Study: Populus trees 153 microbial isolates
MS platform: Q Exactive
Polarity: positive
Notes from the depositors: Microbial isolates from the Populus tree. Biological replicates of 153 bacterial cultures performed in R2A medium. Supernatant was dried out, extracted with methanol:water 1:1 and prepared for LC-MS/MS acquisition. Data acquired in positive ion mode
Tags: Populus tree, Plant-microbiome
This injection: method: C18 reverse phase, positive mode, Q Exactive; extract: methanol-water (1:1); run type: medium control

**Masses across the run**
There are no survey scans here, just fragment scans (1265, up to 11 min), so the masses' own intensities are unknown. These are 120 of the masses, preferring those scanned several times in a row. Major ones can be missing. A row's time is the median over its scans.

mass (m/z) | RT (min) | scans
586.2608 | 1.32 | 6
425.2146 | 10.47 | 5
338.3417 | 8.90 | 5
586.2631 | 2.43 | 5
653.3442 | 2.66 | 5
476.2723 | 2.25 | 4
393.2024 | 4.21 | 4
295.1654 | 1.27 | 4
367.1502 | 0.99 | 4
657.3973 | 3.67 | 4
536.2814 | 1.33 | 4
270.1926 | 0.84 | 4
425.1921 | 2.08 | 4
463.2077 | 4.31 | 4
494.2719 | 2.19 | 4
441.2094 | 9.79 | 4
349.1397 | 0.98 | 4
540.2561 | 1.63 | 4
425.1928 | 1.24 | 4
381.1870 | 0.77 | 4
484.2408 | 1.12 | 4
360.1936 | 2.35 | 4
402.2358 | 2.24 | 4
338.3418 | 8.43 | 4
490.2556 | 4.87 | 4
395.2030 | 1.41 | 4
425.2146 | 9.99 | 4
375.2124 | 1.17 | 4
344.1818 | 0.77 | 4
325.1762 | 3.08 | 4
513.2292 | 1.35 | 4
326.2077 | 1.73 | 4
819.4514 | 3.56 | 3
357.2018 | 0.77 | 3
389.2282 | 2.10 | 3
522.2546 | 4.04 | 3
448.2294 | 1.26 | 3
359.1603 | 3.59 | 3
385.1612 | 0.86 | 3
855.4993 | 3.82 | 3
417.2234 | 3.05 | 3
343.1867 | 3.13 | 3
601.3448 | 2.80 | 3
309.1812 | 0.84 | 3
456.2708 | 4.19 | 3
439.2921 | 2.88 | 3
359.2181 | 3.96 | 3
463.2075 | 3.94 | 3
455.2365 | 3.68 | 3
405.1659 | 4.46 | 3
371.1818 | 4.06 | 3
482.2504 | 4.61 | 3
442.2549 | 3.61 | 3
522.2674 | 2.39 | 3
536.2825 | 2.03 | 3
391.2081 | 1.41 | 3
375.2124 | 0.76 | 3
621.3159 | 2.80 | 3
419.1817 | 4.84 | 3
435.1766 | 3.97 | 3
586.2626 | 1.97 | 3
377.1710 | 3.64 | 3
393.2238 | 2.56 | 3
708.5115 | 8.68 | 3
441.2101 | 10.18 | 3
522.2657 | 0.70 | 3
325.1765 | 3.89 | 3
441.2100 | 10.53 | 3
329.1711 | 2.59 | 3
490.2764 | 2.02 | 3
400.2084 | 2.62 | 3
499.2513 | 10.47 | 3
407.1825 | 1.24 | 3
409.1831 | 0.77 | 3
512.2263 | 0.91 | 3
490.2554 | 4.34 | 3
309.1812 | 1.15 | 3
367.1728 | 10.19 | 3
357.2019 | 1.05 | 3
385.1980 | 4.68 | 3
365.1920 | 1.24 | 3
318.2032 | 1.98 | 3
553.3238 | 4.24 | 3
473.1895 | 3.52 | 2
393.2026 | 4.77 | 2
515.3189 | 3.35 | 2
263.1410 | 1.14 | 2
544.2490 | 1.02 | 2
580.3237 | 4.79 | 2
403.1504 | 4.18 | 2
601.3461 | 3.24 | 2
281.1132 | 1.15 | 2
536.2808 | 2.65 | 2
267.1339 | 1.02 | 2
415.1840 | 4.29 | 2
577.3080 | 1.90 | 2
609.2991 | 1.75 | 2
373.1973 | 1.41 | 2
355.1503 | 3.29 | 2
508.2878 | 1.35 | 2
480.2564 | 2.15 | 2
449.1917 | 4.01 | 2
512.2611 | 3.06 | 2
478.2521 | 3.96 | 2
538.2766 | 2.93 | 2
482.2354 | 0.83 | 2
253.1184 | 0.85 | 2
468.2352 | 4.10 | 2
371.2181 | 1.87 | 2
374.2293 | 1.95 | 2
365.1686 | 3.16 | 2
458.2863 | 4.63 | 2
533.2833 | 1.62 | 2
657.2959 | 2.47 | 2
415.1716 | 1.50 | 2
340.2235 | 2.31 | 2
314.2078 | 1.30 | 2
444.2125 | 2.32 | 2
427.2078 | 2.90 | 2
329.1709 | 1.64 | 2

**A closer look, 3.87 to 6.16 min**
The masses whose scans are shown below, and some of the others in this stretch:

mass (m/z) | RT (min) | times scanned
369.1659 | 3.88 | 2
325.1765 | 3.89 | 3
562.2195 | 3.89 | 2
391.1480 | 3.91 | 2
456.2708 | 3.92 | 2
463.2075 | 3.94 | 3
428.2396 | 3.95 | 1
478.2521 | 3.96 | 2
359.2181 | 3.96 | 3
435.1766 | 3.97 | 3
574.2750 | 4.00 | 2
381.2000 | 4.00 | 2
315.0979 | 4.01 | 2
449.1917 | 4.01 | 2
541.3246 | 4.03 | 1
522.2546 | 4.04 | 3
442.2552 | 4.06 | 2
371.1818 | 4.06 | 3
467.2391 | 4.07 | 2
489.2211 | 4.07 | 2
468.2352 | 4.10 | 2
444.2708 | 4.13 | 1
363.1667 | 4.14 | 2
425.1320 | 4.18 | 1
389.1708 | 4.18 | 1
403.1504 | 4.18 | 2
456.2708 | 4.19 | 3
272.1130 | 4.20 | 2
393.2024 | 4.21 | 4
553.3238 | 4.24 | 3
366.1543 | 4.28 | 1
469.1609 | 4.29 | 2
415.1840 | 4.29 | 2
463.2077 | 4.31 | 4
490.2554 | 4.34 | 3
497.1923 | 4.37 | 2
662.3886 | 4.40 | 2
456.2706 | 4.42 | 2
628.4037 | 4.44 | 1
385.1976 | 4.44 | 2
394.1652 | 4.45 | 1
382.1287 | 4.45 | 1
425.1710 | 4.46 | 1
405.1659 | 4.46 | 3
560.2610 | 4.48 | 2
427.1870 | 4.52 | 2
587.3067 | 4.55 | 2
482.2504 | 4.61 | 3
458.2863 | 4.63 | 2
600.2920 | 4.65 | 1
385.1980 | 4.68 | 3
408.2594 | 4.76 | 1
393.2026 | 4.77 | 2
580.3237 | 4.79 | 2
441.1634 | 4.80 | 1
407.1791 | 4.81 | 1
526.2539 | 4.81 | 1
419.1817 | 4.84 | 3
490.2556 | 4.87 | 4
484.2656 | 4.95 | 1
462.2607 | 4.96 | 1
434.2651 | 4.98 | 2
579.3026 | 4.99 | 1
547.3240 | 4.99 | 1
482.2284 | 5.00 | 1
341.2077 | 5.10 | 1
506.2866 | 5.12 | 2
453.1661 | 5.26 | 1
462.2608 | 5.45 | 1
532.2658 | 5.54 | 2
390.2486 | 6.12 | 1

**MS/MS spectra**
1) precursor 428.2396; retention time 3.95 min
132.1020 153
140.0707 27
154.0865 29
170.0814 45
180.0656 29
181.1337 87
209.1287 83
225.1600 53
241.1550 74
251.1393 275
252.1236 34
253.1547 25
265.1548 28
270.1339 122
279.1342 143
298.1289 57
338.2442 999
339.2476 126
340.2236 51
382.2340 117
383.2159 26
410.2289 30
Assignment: C20H34N3O7+; most likely C20H33N3O7 as [M+H]+. No structure assigned. (p = 0.86).
Peak formulas, by exact mass:
  m/z 132.1020 C6H14NO2+
  m/z 170.0814 C8H12NO3+
  m/z 181.1337 C10H17N2O+
  m/z 209.1287 C11H17N2O2+
  m/z 225.1600 C12H21N2O2+
  m/z 241.1550 C12H21N2O3+
  m/z 251.1393 C13H19N2O3+
  m/z 270.1339 C13H20NO5+
  m/z 279.1342 C14H19N2O4+
  m/z 298.1289 C14H20NO6+
  m/z 338.2442 C18H32N3O3+ (C2H2O4 lost)
  m/z 340.2236 C17H30N3O4+ (C3H4O3 lost)
  m/z 382.2340 C19H32N3O5+ (CH2O2 lost)

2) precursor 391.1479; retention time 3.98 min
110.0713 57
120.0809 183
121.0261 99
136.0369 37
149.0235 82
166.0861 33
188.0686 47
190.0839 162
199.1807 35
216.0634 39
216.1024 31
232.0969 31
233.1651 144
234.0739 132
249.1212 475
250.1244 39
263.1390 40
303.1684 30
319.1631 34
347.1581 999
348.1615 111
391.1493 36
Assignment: C17H24N2NaO7+; most likely C17H24N2O7 as [M+Na]+. No structure assigned. (p = 0.94).
Peak formulas, by exact mass:
  m/z 121.0261 C5H6NaO2+
  m/z 149.0235 C8H5O3+
  m/z 188.0686 C9H11NNaO2+
  m/z 190.0839 C9H13NNaO2+
  m/z 233.1651 C14H21N2O+
  m/z 234.0739 C10H13NNaO4+
  m/z 249.1212 C11H18N2NaO3+
  m/z 263.1390 C14H19N2O3+
  m/z 347.1581 C16H24N2NaO5+ (CO2 lost)
  m/z 391.1493 precursor

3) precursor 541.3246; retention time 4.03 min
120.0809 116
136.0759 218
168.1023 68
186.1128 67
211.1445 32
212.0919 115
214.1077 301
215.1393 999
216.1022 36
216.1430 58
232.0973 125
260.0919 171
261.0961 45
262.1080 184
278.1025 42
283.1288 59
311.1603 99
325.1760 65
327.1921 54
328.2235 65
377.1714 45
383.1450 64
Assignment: C26H45N4O8+; most likely C26H44N4O8 as [M+H]+. No structure assigned. (p = 0.98).
Peak formulas, by exact mass:
  m/z 136.0759 C8H10NO+
  m/z 168.1023 C9H14NO2+
  m/z 186.1128 C9H16NO3+
  m/z 212.0919 C10H14NO4+
  m/z 214.1077 C10H16NO4+
  m/z 215.1393 C10H19N2O3+
  m/z 232.0973 C13H14NO3+
  m/z 260.0919 C14H14NO4+
  m/z 262.1080 C14H16NO4+
  m/z 278.1025 C14H16NO5+
  m/z 283.1288 C13H19N2O5+
  m/z 311.1603 C15H23N2O5+
  m/z 325.1760 C16H25N2O5+
  m/z 327.1921 C16H27N2O5+
  m/z 328.2235 C16H30N3O4+
  m/z 383.1450 C17H23N2O8+

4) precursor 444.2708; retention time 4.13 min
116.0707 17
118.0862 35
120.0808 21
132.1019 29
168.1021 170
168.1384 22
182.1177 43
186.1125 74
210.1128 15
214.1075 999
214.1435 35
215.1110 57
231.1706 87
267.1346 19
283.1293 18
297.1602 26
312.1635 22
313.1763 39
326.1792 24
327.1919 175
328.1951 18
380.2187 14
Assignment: C21H38N3O7+; most likely C21H37N3O7 as [M+H]+. No structure assigned. (p = 0.91).
Peak formulas, by exact mass:
  m/z 168.1021 C9H14NO2+
  m/z 182.1177 C10H16NO2+
  m/z 186.1125 C9H16NO3+
  m/z 214.1075 C10H16NO4+
  m/z 231.1706 C11H23N2O3+
  m/z 327.1919 C16H27N2O5+

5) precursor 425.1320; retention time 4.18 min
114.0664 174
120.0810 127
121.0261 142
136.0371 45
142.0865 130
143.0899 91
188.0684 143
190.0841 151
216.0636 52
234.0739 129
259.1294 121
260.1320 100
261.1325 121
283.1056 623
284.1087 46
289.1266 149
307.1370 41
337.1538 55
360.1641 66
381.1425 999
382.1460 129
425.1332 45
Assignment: C20H22N2NaO7+; most likely C20H22N2O7 as [M+Na]+. No structure assigned. (p = 0.90). Class: Carboxylic acids and derivatives.
Peak formulas, by exact mass:
  m/z 121.0261 C5H6NaO2+
  m/z 136.0371 C5H7NNaO2+
  m/z 142.0865 C7H12NO2+
  m/z 188.0684 C9H11NNaO2+
  m/z 190.0841 C9H13NNaO2+
  m/z 216.0636 C10H11NNaO3+
  m/z 234.0739 C10H13NNaO4+
  m/z 283.1056 C14H16N2NaO3+
  m/z 381.1425 C19H22N2NaO5+ (CO2 lost)
  m/z 425.1332 precursor

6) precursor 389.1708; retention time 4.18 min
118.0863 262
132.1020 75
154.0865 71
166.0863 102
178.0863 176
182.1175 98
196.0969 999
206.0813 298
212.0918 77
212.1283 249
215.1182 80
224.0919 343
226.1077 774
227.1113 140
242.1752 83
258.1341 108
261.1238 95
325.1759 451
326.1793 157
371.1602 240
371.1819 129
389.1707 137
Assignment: Precursor loses H2O to 371.1602. Formula candidates: C20H25N2O6+, score 0.86. Top candidate: [M+H]+ of C20H24N2O6. Under C20H25N2O6+: fragment formulas: 371.1602 C20H23N2O5+, 261.1238 C14H17N2O3+, 258.1341 C12H20NO5+, 226.1077 C11H16NO4+, 224.0919 C11H14NO4+, 215.1182 C13H15N2O+, 212.1283 C11H18NO3+, 212.0918 C10H14NO4+, 206.0813 C11H12NO3+, 196.0969 C10H14NO3+, 182.1175 C10H16NO2+, 178.0863 C10H12NO2+, 166.0863 C9H12NO2+, 154.0865 C8H12NO2+, 132.1020 C6H14NO2+, 118.0863 C5H12NO2+. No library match.

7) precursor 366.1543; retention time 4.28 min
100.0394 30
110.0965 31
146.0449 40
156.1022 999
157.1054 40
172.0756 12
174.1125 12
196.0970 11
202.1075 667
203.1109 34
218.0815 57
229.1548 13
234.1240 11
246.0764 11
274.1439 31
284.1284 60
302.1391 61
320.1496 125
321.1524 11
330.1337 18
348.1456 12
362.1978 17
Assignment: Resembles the [M+H]+ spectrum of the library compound (CC(=O)OCC(NC(CC(C)C)C(=O)O)C(=O)O, m/z 262.1285); the precursor differs by +C7H4O. Ion C18H24NO7+, neutral C18H23NO7. The link is tentative.
Peak formulas, by exact mass:
  m/z 100.0394 C4H6NO2+
  m/z 110.0965 C7H12N+
  m/z 146.0449 C5H8NO4+
  m/z 156.1022 C8H14NO2+
  m/z 174.1125 C8H16NO3+
  m/z 202.1075 C9H16NO4+
  m/z 218.0815 C12H12NO3+
  m/z 274.1439 C16H20NO3+ (C2H4O4 lost)
  m/z 320.1496 C17H22NO5+ (CH2O2 lost)
  m/z 348.1456 C18H22NO6+ (H2O lost)

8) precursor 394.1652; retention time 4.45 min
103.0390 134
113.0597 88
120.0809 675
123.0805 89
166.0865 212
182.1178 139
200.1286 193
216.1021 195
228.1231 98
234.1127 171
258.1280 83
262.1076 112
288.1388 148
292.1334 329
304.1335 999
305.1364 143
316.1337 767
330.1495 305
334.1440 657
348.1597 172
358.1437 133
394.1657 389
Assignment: Ion formula C23H24NO5+; adduct and structure open. (p = 0.99).
Peak formulas, by exact mass:
  m/z 103.0390 C4H7O3+
  m/z 113.0597 C6H9O2+
  m/z 123.0805 C8H11O+
  m/z 166.0865 C9H12NO2+
  m/z 182.1178 C10H16NO2+
  m/z 216.1021 C13H14NO2+
  m/z 228.1231 C11H18NO4+
  m/z 234.1127 C13H16NO3+
  m/z 258.1280 C19H16N+
  m/z 262.1076 C14H16NO4+
  m/z 288.1388 C20H18NO+
  m/z 292.1334 C19H18NO2+
  m/z 304.1335 C20H18NO2+ (C3H6O3 lost)
  m/z 316.1337 C21H18NO2+ (C2H6O3 lost)
  m/z 330.1495 C22H20NO2+ (CH2O2 + H2O lost)
  m/z 334.1440 C21H20NO3+ (C2H4O2 lost)
  m/z 348.1597 C22H22NO3+ (CH2O2 lost)
  m/z 358.1437 C23H20NO3+ (2 H2O lost)
  m/z 394.1657 precursor

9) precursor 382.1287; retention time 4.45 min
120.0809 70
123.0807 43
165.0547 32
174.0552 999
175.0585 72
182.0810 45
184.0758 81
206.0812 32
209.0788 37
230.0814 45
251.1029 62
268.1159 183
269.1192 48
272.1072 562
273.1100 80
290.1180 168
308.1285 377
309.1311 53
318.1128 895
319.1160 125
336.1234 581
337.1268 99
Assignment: Tentative composition C21H20NO6+. (p = 0.81).
Peak formulas, by exact mass:
  m/z 123.0807 C8H11O+
  m/z 174.0552 C10H8NO2+
  m/z 182.0810 C9H12NO3+
  m/z 184.0758 C12H10NO+
  m/z 230.0814 C13H12NO3+
  m/z 272.1072 C19H14NO+
  m/z 290.1180 C19H16NO2+ (C2H4O4 lost)
  m/z 308.1285 C19H18NO3+ (C2H2O3 lost)
  m/z 318.1128 C20H16NO3+ (CH2O2 + H2O lost)
  m/z 336.1234 C20H18NO4+ (CH2O2 lost)

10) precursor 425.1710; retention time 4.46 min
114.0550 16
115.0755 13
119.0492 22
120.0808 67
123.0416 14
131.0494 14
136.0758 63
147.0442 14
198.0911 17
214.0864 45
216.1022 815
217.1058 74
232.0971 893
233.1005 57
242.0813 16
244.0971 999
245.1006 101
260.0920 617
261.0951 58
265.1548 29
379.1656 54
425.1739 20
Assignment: Ion formula C23H25N2O6+; adduct and structure open. (p = 0.94).
Peak formulas, by exact mass:
  m/z 136.0758 C8H10NO+
  m/z 214.0864 C13H12NO2+
  m/z 216.1022 C13H14NO2+
  m/z 232.0971 C13H14NO3+
  m/z 244.0971 C14H14NO3+
  m/z 260.0920 C14H14NO4+
  m/z 379.1656 C22H23N2O4+ (CH2O2 lost)
  m/z 425.1739 precursor

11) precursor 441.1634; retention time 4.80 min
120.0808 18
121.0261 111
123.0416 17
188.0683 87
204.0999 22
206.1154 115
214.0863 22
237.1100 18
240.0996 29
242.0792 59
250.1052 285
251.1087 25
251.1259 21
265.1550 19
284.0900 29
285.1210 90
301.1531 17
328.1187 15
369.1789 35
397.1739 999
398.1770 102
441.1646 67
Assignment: Tentative composition C21H26N2NaO7+. (p = 0.59).
Peak formulas, by exact mass:
  m/z 121.0261 C5H6NaO2+
  m/z 188.0683 C9H11NNaO2+
  m/z 206.1154 C10H17NNaO2+
  m/z 242.0792 C12H13NNaO3+
  m/z 250.1052 C11H17NNaO4+
  m/z 285.1210 C14H18N2NaO3+
  m/z 397.1739 C20H26N2NaO5+ (CO2 lost)
  m/z 441.1646 precursor

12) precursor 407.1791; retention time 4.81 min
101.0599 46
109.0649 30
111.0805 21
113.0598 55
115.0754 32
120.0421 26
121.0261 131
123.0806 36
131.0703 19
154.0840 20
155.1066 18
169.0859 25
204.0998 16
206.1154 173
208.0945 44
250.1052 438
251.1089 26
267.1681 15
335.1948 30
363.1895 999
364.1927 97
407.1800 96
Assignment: C18H28N2NaO7+; most likely C18H28N2O7 as [M+Na]+. No structure assigned. (p = 0.85).
Peak formulas, by exact mass:
  m/z 101.0599 C5H9O2+
  m/z 113.0598 C6H9O2+
  m/z 121.0261 C5H6NaO2+
  m/z 206.1154 C10H17NNaO2+
  m/z 208.0945 C9H15NNaO3+
  m/z 250.1052 C11H17NNaO4+
  m/z 363.1895 C17H28N2NaO5+ (CO2 lost)
  m/z 407.1800 precursor

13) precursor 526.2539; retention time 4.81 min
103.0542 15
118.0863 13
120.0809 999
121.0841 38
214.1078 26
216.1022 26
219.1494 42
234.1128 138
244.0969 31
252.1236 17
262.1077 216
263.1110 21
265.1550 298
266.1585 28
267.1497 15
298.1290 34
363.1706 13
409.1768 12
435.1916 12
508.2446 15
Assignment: C28H36N3O7+; most likely C28H35N3O7 as [M+H]+. No structure assigned. (p = 0.79). Class: Carboxylic acids and derivatives.
Structure candidates for C28H35N3O7 [M+H]+, most likely first:
  CC(C)C(NC(=O)C(Cc1ccccc1)NC(=O)C(Cc1ccccc1)NC(=O)CCCC(=O)O)C(=O)O (in silico) 10%
  something else 90%
Peak formulas, by exact mass:
  m/z 219.1494 C13H19N2O+
  m/z 234.1128 C13H16NO3+
  m/z 262.1077 C14H16NO4+
  m/z 265.1550 C14H21N2O3+

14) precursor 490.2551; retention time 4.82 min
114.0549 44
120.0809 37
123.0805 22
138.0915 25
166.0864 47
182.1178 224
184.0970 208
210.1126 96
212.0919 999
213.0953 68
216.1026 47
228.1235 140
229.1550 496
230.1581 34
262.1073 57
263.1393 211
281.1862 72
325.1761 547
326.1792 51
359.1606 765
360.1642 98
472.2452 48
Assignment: C25H36N3O7+; most likely C25H35N3O7 as [M+H]+. No structure assigned. (p = 0.89).
Peak formulas, by exact mass:
  m/z 114.0549 C5H8NO2+
  m/z 166.0864 C9H12NO2+
  m/z 182.1178 C10H16NO2+
  m/z 184.0970 C9H14NO3+
  m/z 210.1126 C11H16NO3+
  m/z 212.0919 C10H14NO4+
  m/z 216.1026 C13H14NO2+
  m/z 228.1235 C11H18NO4+
  m/z 229.1550 C11H21N2O3+
  m/z 262.1073 C14H16NO4+
  m/z 263.1393 C14H19N2O3+
  m/z 281.1862 C15H25N2O3+
  m/z 325.1761 C16H25N2O5+
  m/z 359.1606 C19H23N2O5+
  m/z 472.2452 C25H34N3O6+ (H2O lost)

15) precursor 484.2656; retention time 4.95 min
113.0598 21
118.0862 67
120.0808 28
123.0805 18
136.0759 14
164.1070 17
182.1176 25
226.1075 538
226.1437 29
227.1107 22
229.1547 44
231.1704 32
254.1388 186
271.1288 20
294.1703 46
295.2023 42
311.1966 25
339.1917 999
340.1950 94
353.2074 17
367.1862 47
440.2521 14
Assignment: Formula candidates: C23H38N3O8+, score 0.54. Top candidate: [M+H]+ of C23H37N3O8. Under C23H38N3O8+: fragment formulas: 367.1862 C18H27N2O6+, 339.1917 C17H27N2O5+, 295.2023 C16H27N2O3+, 294.1703 C16H24NO4+, 254.1388 C13H20NO4+, 229.1547 C11H21N2O3+, 226.1075 C11H16NO4+, 118.0862 C5H12NO2+. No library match.

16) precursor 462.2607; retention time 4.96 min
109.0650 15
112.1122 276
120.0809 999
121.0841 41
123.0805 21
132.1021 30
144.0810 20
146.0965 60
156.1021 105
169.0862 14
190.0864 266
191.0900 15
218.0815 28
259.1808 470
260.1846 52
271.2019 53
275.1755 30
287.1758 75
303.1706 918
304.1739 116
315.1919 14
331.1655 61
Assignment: C24H36N3O6+; most likely C24H35N3O6 as [M+H]+. No structure assigned. (p = 0.87). Class: Carboxylic acids and derivatives.
Peak formulas, by exact mass:
  m/z 112.1122 C7H14N+
  m/z 146.0965 C10H12N+
  m/z 156.1021 C8H14NO2+
  m/z 190.0864 C11H12NO2+
  m/z 259.1808 C16H23N2O+
  m/z 271.2019 C14H27N2O3+
  m/z 287.1758 C17H23N2O2+
  m/z 303.1706 C17H23N2O3+
  m/z 331.1655 C18H23N2O4+

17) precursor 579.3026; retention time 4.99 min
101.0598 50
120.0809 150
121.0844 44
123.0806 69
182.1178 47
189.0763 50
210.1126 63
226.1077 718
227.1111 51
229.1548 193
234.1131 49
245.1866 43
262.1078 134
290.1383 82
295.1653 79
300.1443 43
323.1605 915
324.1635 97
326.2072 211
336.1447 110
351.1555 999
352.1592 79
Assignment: C28H43N4O9+; most likely C28H42N4O9 as [M+H]+. No structure assigned. (p = 0.76).
Peak formulas, by exact mass:
  m/z 101.0598 C5H9O2+
  m/z 123.0806 C8H11O+
  m/z 182.1178 C10H16NO2+
  m/z 210.1126 C11H16NO3+
  m/z 226.1077 C11H16NO4+
  m/z 229.1548 C11H21N2O3+
  m/z 234.1131 C13H16NO3+
  m/z 245.1866 C12H25N2O3+
  m/z 262.1078 C14H16NO4+
  m/z 290.1383 C16H20NO4+
  m/z 295.1653 C15H23N2O4+
  m/z 300.1443 C14H22NO6+
  m/z 323.1605 C16H23N2O5+
  m/z 326.2072 C16H28N3O4+
  m/z 336.1447 C17H22NO6+
  m/z 351.1555 C17H23N2O6+

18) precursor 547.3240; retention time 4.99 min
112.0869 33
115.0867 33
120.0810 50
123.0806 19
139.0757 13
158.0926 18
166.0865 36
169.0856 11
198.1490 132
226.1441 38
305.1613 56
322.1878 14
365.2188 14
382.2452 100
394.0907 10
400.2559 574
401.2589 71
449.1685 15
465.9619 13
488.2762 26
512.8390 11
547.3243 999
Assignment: C27H43N6O6+; most likely C27H42N6O6 as [M+H]+. No structure assigned. (p = 0.80).
Peak formulas, by exact mass:
  m/z 112.0869 C5H10N3+
  m/z 115.0867 C5H11N2O+
  m/z 166.0865 C9H12NO2+
  m/z 198.1490 C11H20NO2+
  m/z 226.1441 C12H20NO3+
  m/z 305.1613 C15H21N4O3+
  m/z 382.2452 C18H32N5O4+
  m/z 400.2559 C18H34N5O5+
  m/z 488.2762 C26H38N3O6+ (CH5N3 lost)
  m/z 547.3243 precursor

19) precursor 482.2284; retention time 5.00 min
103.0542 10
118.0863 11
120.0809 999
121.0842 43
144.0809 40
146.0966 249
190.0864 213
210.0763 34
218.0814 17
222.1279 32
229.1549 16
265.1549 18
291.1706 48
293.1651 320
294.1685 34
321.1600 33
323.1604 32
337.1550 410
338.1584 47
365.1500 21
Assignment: C26H32N3O6+; most likely C26H31N3O6 as [M+H]+. No structure assigned. (p = 0.87).
Peak formulas, by exact mass:
  m/z 144.0809 C10H10N+
  m/z 146.0966 C10H12N+
  m/z 190.0864 C11H12NO2+
  m/z 291.1706 C16H23N2O3+
  m/z 293.1651 C19H21N2O+
  m/z 337.1550 C20H21N2O3+

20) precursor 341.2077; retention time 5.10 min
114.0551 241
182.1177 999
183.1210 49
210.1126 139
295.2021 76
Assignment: C17H29N2O5+; most likely C17H28N2O5 as [M+H]+. No structure assigned. (p = 0.83). Class: Carboxylic acids and derivatives. A better scan would help confirm this.
Peak formulas, by exact mass:
  m/z 114.0551 C5H8NO2+
  m/z 182.1177 C10H16NO2+
  m/z 210.1126 C11H16NO3+
  m/z 295.2021 C16H27N2O3+ (CH2O2 lost)

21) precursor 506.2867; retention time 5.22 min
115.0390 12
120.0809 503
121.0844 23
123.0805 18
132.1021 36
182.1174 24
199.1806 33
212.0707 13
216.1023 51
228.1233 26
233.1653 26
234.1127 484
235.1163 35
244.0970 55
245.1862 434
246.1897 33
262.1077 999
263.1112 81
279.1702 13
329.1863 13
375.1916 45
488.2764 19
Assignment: C26H40N3O7+; most likely C26H39N3O7 as [M+H]+. No structure assigned. (p = 0.91). Class: Polypeptides.
Peak formulas, by exact mass:
  m/z 216.1023 C13H14NO2+
  m/z 234.1127 C13H16NO3+
  m/z 244.0970 C14H14NO3+
  m/z 245.1862 C12H25N2O3+
  m/z 262.1077 C14H16NO4+
  m/z 375.1916 C20H27N2O5+

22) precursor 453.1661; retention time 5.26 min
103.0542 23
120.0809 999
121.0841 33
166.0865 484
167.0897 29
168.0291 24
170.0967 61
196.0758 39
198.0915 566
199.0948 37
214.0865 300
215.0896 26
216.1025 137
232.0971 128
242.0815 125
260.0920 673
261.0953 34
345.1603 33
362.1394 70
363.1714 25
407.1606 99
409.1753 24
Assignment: C24H25N2O7+; most likely C24H24N2O7 as [M+H]+. No structure assigned. (p = 0.95). Class: Carboxylic acids and derivatives.
Peak formulas, by exact mass:
  m/z 166.0865 C9H12NO2+
  m/z 170.0967 C12H12N+
  m/z 198.0915 C13H12NO+
  m/z 214.0865 C13H12NO2+
  m/z 216.1025 C13H14NO2+
  m/z 232.0971 C13H14NO3+
  m/z 242.0815 C14H12NO3+
  m/z 260.0920 C14H14NO4+
  m/z 362.1394 C22H20NO4+ (C2H5NO3 lost)
  m/z 407.1606 C23H23N2O5+ (CH2O2 lost)

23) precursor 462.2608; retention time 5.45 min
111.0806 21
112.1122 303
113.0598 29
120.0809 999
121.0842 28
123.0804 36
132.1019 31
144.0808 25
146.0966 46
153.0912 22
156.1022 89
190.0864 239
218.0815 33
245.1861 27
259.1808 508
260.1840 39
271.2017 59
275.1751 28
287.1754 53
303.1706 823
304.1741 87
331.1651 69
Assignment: C24H36N3O6+; most likely C24H35N3O6 as [M+H]+. No structure assigned. (p = 0.87). Class: Carboxylic acids and derivatives.
Peak formulas, by exact mass:
  m/z 112.1122 C7H14N+
  m/z 146.0966 C10H12N+
  m/z 156.1022 C8H14NO2+
  m/z 190.0864 C11H12NO2+
  m/z 259.1808 C16H23N2O+
  m/z 271.2017 C14H27N2O3+
  m/z 287.1754 C17H23N2O2+
  m/z 303.1706 C17H23N2O3+
  m/z 331.1651 C18H23N2O4+

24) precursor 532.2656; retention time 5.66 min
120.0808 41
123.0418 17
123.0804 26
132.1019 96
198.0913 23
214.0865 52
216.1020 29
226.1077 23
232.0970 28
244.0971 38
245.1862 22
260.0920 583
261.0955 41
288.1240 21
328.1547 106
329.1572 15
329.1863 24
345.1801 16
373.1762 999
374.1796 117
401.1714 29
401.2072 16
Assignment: Tentative composition C27H38N3O8+. This ion alone may not settle the call. (p = 0.71).
Peak formulas, by exact mass:
  m/z 132.1019 C6H14NO2+
  m/z 214.0865 C13H12NO2+
  m/z 260.0920 C14H14NO4+
  m/z 328.1547 C19H22NO4+
  m/z 373.1762 C20H25N2O5+

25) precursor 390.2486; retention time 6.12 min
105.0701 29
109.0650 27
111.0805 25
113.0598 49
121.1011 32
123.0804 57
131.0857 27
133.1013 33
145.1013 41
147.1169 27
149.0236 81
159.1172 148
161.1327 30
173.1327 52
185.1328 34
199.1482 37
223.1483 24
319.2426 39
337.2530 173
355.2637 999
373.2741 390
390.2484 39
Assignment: Tentative composition C19H36NO7+. A better scan would help confirm this. Much of the strong signal is not assigned to this ion.

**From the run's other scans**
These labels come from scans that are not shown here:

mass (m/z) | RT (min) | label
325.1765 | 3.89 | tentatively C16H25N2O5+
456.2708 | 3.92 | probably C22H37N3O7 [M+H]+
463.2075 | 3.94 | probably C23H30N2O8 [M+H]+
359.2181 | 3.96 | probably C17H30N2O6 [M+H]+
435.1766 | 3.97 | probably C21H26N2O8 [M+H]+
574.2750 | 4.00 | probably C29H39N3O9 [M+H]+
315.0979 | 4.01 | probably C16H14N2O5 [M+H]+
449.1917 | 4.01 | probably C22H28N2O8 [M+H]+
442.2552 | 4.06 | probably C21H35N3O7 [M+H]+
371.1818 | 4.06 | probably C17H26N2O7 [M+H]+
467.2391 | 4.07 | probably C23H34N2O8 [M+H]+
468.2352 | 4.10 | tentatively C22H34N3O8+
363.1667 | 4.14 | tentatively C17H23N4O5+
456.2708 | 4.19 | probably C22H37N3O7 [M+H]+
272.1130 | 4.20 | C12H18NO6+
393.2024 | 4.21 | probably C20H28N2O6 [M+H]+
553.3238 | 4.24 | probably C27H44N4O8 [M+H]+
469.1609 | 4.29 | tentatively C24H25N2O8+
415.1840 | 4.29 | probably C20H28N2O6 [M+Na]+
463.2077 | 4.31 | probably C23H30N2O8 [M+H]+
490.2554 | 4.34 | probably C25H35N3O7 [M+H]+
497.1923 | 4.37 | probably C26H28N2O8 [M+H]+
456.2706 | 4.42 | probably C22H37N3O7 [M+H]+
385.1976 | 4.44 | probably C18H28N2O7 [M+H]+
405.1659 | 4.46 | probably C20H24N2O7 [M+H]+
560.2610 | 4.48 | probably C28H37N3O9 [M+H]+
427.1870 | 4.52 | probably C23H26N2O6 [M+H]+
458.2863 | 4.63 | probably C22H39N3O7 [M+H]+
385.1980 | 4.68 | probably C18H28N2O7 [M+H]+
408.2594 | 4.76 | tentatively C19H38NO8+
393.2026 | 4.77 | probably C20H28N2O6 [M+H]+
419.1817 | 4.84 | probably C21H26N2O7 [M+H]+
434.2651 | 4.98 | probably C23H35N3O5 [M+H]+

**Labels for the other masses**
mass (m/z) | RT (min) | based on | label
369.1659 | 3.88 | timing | probably [M+H]+ of the molecule that gives 391.1480 (C17H24N2O7)
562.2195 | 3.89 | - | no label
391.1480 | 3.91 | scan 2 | probably C17H24N2O7 [M+Na]+
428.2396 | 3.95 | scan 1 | probably C20H33N3O7 [M+H]+
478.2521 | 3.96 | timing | probably [M+Na]+ of the molecule that gives 456.2708 (C22H37N3O7)
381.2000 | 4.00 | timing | probably [M+Na]+ of the molecule that gives 359.2181 (C17H30N2O6)
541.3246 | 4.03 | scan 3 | probably C26H44N4O8 [M+H]+
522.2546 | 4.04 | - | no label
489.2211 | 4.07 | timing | probably [M+Na]+ of the molecule that gives 467.2391 (C23H34N2O8)
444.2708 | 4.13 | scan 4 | probably C21H37N3O7 [M+H]+
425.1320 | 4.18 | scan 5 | probably C20H22N2O7 [M+Na]+
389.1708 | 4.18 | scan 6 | no label
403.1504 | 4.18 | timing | probably [M+H]+ of the molecule that gives 425.1320 (C20H22N2O7)
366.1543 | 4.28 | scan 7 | probably C18H23NO7 [M+H]+
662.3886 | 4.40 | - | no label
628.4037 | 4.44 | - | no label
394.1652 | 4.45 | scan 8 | C23H24NO5+
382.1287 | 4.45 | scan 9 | tentatively C21H20NO6+
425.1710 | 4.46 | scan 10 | C23H25N2O6+
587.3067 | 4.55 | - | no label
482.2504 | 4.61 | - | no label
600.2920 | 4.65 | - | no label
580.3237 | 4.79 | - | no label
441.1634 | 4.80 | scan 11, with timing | probably [M+Na]+ of the molecule that gives 419.1817 (C21H26N2O7)
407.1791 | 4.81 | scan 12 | probably C18H28N2O7 [M+Na]+
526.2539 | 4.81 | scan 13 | probably C28H35N3O7 [M+H]+
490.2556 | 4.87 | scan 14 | probably C25H35N3O7 [M+H]+
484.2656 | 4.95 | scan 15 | no label
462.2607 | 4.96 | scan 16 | probably C24H35N3O6 [M+H]+
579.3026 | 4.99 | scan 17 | probably C28H42N4O9 [M+H]+
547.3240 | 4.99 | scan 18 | probably C27H42N6O6 [M+H]+
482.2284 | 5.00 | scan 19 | probably C26H31N3O6 [M+H]+
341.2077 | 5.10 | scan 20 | probably C17H28N2O5 [M+H]+
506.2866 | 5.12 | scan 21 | probably C26H39N3O7 [M+H]+
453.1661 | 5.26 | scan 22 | probably C24H24N2O7 [M+H]+
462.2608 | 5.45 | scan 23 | probably C24H35N3O6 [M+H]+
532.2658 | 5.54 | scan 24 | tentatively C27H38N3O8+
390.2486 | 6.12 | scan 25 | tentatively C19H36NO7+ (the spectrum may be mixed)

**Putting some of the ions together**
- At 3.91 min, 2 masses probably come from one molecule, C17H24N2O7: 391.1480 [M+Na]+ and 369.1659 [M+H]+.
- At 3.92 min, 2 masses probably come from one molecule, C22H37N3O7: 456.2708 [M+H]+ and 478.2521 [M+Na]+.
- At 3.96 min, 2 masses probably come from one molecule, C17H30N2O6: 359.2181 [M+H]+ and 381.2000 [M+Na]+.
- At 4.07 min, 2 masses probably come from one molecule, C23H34N2O8: 467.2391 [M+H]+ and 489.2211 [M+Na]+.
- At 4.18 min, 2 masses probably come from one molecule, C20H22N2O7: 425.1320 [M+Na]+ and 403.1504 [M+H]+.
- At 4.84 min, 2 masses probably come from one molecule, C21H26N2O7: 419.1817 [M+H]+ and 441.1634 [M+Na]+.